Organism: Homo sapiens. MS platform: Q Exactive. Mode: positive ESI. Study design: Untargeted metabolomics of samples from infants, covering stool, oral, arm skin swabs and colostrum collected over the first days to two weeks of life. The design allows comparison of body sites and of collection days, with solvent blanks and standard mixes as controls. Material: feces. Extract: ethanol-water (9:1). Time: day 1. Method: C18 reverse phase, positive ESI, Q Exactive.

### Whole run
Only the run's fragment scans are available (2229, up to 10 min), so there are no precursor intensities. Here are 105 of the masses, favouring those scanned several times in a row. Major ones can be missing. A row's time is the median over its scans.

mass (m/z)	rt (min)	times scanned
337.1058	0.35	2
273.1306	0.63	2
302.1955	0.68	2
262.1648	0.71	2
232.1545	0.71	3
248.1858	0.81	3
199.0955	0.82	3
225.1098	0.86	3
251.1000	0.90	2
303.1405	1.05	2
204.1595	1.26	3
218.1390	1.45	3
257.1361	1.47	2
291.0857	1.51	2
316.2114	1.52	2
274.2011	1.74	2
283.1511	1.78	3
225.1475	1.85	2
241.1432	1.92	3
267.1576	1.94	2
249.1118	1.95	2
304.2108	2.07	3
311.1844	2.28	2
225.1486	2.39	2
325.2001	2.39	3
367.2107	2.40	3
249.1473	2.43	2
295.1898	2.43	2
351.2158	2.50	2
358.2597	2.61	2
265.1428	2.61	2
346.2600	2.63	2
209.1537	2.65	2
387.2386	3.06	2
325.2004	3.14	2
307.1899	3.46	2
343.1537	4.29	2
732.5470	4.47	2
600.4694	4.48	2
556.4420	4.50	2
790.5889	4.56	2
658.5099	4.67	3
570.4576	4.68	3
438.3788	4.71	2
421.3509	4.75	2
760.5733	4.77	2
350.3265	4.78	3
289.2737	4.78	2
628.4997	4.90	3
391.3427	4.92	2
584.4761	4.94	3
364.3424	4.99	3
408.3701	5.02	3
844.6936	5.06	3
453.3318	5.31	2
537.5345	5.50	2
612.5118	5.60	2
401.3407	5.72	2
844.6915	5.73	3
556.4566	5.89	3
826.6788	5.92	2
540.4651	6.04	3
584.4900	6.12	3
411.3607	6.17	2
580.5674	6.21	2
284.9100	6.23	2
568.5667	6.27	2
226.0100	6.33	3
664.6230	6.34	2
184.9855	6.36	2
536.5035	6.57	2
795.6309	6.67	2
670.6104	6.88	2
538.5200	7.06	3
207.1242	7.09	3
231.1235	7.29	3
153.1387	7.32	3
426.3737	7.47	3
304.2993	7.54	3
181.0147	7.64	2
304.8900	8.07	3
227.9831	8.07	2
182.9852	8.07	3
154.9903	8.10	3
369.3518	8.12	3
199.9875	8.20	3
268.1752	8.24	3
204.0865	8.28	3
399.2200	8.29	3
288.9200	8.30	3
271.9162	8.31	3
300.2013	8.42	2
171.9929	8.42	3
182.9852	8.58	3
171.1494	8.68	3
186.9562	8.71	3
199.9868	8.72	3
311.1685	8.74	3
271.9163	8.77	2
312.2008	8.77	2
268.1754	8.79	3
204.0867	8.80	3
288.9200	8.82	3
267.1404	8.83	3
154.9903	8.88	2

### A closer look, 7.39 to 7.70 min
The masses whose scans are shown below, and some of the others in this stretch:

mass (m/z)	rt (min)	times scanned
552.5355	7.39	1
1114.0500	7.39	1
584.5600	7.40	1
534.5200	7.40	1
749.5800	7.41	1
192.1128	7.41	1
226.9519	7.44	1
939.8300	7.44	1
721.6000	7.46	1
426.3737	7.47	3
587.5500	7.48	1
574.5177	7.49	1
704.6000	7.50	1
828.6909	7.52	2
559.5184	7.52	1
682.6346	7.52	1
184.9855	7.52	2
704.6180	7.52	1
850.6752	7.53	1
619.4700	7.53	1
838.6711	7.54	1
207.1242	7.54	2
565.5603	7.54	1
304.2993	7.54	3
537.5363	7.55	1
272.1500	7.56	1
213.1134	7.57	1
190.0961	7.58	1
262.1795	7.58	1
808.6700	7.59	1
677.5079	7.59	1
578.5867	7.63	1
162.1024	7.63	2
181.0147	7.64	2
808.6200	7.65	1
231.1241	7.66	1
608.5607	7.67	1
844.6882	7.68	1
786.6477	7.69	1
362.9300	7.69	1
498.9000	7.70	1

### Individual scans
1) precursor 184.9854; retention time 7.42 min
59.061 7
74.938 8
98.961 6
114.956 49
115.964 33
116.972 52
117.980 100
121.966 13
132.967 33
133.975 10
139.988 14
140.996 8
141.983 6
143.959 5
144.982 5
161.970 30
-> Likely inorganic or metal-containing ion.

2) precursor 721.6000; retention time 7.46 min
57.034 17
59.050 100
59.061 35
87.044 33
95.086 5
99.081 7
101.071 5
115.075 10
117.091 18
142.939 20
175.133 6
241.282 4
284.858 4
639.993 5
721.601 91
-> Formula candidates: C43H82N2O4P+ 0.14. Fragments with one fitting formula: 101.071 C4H9N2O+, 87.044 C4H7O2+, 59.061 C2H7N2+, 59.050 C3H7O+, 57.034 C3H5O+.

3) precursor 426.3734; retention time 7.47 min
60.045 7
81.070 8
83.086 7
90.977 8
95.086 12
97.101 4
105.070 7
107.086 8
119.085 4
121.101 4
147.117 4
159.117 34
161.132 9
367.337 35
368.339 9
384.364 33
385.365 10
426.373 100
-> Tentative composition C29H48NO+. Class: Steroids and steroid derivatives.
Chance of each structure: CC(=O)NC1CCC2(C)C(=CC=C3C2CCC2(C)C3CCC2C(C)CCCC(C)C)C1 as [M+H]+: 7%; CC(=O)NC1CC2C3CCC(C(C)CCCC(C)C)C3(C)CCC2C2(C)CCC(O)CC12O as [M+H-2H2O]+: 4%; none of these: 89%
Annotated peaks: 426.373 = precursor; 384.364 = C27H46N+ loss of C2H2O; 367.337 = C27H43+ loss of C2H5NO; 161.132 = C12H17+; 159.117 = C12H15+; 147.117 = C11H15+; 121.101 = C9H13+; 119.085 = C9H11+; 107.086 = C8H11+; 105.070 = C8H9+; 97.101 = C7H13+; 95.086 = C7H11+; 83.086 = C6H11+; 81.070 = C6H9+; 60.045 = C2H6NO+

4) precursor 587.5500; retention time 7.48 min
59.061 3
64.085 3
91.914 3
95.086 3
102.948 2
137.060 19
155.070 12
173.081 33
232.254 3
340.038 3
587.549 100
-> Likely inorganic or metal-containing ion. A better scan would help confirm this.

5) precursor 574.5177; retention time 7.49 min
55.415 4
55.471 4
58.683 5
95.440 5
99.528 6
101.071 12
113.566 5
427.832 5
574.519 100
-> Tentative composition C37H68NO3+. A better scan would help confirm this.

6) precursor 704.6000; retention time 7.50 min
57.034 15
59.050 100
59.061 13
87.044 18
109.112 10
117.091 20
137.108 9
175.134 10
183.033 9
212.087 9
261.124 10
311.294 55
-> Fragments with one fitting formula: 137.108 C8H13N2+, 87.044 C4H7O2+, 59.061 C2H7N2+, 59.050 C3H7O+, 57.034 C3H5O+.

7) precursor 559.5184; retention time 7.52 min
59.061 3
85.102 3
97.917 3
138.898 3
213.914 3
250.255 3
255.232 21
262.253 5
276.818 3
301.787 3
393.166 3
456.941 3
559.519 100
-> [M+Na]+ of C34H68N2O2; a weak lead is N-[2-(hexadecanoylamino)ethyl]hexadecanamide, CCCCCCCCCCCCCCCC(=O)NCCNC(=O)CCCCCCCCCCCCCCC or something close to it. Another ion of the same compound would help confirm this.
Annotated peaks: 559.519 = precursor; 262.253 = C18H32N+; 255.232 = C16H31O2+; 85.102 = C6H13+; 59.061 = C2H7N2+

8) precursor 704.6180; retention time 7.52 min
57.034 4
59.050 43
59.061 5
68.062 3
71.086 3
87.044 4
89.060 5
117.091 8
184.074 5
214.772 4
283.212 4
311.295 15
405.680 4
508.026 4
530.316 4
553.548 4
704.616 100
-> Likely the lipid Cer 42:1;O4 (C42H83NO5, [M+Na]+). Another ion of the same compound would help confirm this.
Annotated peaks: 704.616 = precursor; 311.295 = C20H39O2+; 117.091 = C6H13O2+; 87.044 = C4H7O2+; 71.086 = C5H11+; 59.050 = C3H7O+; 57.034 = C3H5O+

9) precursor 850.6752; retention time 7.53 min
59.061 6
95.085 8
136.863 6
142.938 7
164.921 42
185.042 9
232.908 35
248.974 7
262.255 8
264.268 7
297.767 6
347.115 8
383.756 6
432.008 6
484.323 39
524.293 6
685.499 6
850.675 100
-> Tentative composition C48H93NNaO9+. A better scan would help confirm this.

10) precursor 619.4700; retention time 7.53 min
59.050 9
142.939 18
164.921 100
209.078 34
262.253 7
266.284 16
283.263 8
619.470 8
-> Tentative composition C39H64NaO4+. Another ion of the same compound would help confirm this. Some main peaks are unassigned, so the spectrum may be mixed.

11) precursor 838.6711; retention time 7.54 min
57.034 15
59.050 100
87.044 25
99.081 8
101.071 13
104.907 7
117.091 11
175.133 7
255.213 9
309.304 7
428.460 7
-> Fragments with one fitting formula: 117.091 C6H13O2+, 101.071 C4H9N2O+, 99.081 C6H11O+, 87.044 C4H7O2+, 59.050 C3H7O+, 57.034 C3H5O+.

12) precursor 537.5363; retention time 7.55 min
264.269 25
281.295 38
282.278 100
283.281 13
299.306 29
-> Comes out with scan 7, and the two masses fit one molecule, C34H68N2O2, as [M+Na]+ there and [M+H]+ here. [M+H]+ of C34H68N2O2; probably N-[2-(hexadecanoylamino)ethyl]hexadecanamide, CCCCCCCCCCCCCCCC(=O)NCCNC(=O)CCCCCCCCCCCCCCC or a near isomer. Class: Fatty Acyls.
Annotated peaks: 299.306 = C18H39N2O+; 282.278 = C18H36NO+; 281.295 = C18H37N2+; 264.269 = C18H34N+

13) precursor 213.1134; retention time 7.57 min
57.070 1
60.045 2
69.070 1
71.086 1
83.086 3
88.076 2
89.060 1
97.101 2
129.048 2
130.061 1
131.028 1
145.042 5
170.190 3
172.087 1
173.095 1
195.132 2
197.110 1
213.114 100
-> Tentative composition C12H13N4+. Another ion of the same compound would help confirm this.

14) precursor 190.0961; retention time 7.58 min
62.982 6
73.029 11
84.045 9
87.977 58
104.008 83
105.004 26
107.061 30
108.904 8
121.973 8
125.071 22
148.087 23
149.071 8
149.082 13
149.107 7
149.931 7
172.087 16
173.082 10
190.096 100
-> Losses from the precursor: C2H2O to 148.087. Fragments with one fitting formula: 107.061 C6H7N2+, 84.045 C4H6NO+.

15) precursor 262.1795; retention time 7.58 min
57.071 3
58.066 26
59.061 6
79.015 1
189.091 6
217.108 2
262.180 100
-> Ion formula C16H24NO2+; adduct and structure open. A better scan would help confirm this.
Annotated peaks: 262.180 = precursor; 189.091 = C12H13O2+ loss of C4H11N; 58.066 = C3H8N+; 57.071 = C4H9+

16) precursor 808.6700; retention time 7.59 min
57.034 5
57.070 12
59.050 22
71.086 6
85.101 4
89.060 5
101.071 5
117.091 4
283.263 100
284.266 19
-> A weak lead: HexCer 42:2;O3, C48H91NO9, [M+H-H2O]+. A better scan would help confirm this.
Annotated peaks: 283.263 = C18H35O2+; 117.091 = C6H13O2+; 85.101 = C6H13+; 71.086 = C5H11+; 59.050 = C3H7O+; 57.070 = C4H9+; 57.034 = C3H5O+

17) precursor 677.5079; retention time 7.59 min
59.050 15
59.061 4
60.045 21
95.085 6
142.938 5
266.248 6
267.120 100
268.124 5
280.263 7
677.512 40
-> Formula candidates: C39H69N2O7+ 0.09. Fragments with one fitting formula: 95.085 C7H11+, 60.045 C2H6NO+, 59.050 C3H7O+.

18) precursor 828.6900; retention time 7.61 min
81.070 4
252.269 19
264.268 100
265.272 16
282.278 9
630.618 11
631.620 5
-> [M+H]+ of HexCer 42:1;O3, C48H93NO9.
Annotated peaks: 630.618 = C42H80NO2+; 282.278 = C18H36NO+; 264.268 = C18H34N+; 252.269 = C17H34N+; 81.070 = C6H9+

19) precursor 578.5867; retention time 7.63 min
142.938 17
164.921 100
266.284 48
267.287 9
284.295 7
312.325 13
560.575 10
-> Ion formula C38H76NO2+; adduct and structure open. Some main peaks are unassigned, so the spectrum may be mixed.

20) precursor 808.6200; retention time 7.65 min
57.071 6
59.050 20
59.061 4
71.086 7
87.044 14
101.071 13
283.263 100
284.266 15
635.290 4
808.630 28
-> Fragments with one fitting formula: 101.071 C4H9N2O+, 87.044 C4H7O2+, 71.086 C5H11+, 59.050 C3H7O+, 57.071 C4H9+.

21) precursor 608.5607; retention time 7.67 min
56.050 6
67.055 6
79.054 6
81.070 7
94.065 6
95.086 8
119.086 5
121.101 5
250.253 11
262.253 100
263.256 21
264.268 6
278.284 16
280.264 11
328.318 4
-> A weak lead: Cer 38:2;O3, C38H73NO4, [M+H]+.
Annotated peaks: 280.264 = C18H34NO+; 278.284 = C19H36N+; 264.268 = C18H34N+; 262.253 = C18H32N+; 250.253 = C17H32N+; 121.101 = C9H13+; 119.086 = C9H11+; 95.086 = C7H11+; 94.065 = C6H8N+; 81.070 = C6H9+; 79.054 = C6H7+; 67.055 = C5H7+; 56.050 = C3H6N+

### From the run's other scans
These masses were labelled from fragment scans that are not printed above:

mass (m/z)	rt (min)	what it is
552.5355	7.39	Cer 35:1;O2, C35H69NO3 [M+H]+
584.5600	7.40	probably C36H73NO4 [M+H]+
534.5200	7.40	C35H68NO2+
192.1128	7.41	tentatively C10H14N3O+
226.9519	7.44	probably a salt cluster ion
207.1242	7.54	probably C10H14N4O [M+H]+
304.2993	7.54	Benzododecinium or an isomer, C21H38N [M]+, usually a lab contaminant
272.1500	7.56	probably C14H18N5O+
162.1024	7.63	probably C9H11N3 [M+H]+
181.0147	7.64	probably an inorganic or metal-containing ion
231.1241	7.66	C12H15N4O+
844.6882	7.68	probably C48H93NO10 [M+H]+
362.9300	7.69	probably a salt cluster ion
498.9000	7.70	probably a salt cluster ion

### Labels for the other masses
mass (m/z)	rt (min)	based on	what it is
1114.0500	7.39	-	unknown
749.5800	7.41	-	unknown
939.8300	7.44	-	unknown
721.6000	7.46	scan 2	unknown
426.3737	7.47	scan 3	tentatively C29H48NO+
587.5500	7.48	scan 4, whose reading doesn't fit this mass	unknown
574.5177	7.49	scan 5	tentatively C37H68NO3+
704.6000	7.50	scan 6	unknown
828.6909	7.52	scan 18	HexCer 42:1;O3, C48H93NO9 [M+H]+
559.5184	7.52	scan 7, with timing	probably [M+Na]+ of the molecule that gives 537.5363 (likely N-[2-(hexadecanoylamino)ethyl]hexadecanamide or an isomer), usually a lab contaminant
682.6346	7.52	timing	probably [M+H]+ of the molecule that gives 704.6180 (likely Cer 42:1;O4)
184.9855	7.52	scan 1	probably an inorganic or metal-containing ion
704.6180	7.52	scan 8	likely Cer 42:1;O4, C42H83NO5 [M+Na]+
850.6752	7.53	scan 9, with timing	probably [M+Na]+ of the molecule that gives 828.6909 (HexCer 42:1;O3)
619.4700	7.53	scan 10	tentatively C39H64NaO4+ (the spectrum may be mixed)
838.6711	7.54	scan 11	unknown
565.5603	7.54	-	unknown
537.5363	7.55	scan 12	likely N-[2-(hexadecanoylamino)ethyl]hexadecanamide or an isomer, C34H68N2O2 [M+H]+, usually a lab contaminant
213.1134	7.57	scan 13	tentatively C12H13N4+
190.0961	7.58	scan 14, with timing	probably [M+H-NH3]+ of the molecule that gives 207.1242 (C10H14N4O)
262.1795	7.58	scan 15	probably C16H24NO2+
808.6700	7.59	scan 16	tentatively HexCer 42:2;O3, C48H91NO9 [M+H-H2O]+
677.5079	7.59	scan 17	unknown
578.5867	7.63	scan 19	probably C38H76NO2+ (the spectrum may be mixed)
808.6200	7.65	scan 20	unknown
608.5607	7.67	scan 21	tentatively Cer 38:2;O3, C38H73NO4 [M+H]+
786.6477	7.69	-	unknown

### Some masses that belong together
- At 7.52 min, 2 masses probably come from one molecule, HexCer 42:1;O3 (C48H93NO9): 828.6909 [M+H]+ and 850.6752 [M+Na]+.
- At 7.52 min, 2 masses probably come from one molecule, likely Cer 42:1;O4 (C42H83NO5): 704.6180 [M+Na]+ and 682.6346 [M+H]+.
- At 7.54 min, 2 masses probably come from one molecule, C10H14N4O: 207.1242 [M+H]+ and 190.0961 [M+H-NH3]+.
- At 7.55 min, 2 masses probably come from one molecule, likely N-[2-(hexadecanoylamino)ethyl]hexadecanamide or an isomer (C34H68N2O2), usually a lab contaminant: 537.5363 [M+H]+ and 559.5184 [M+Na]+.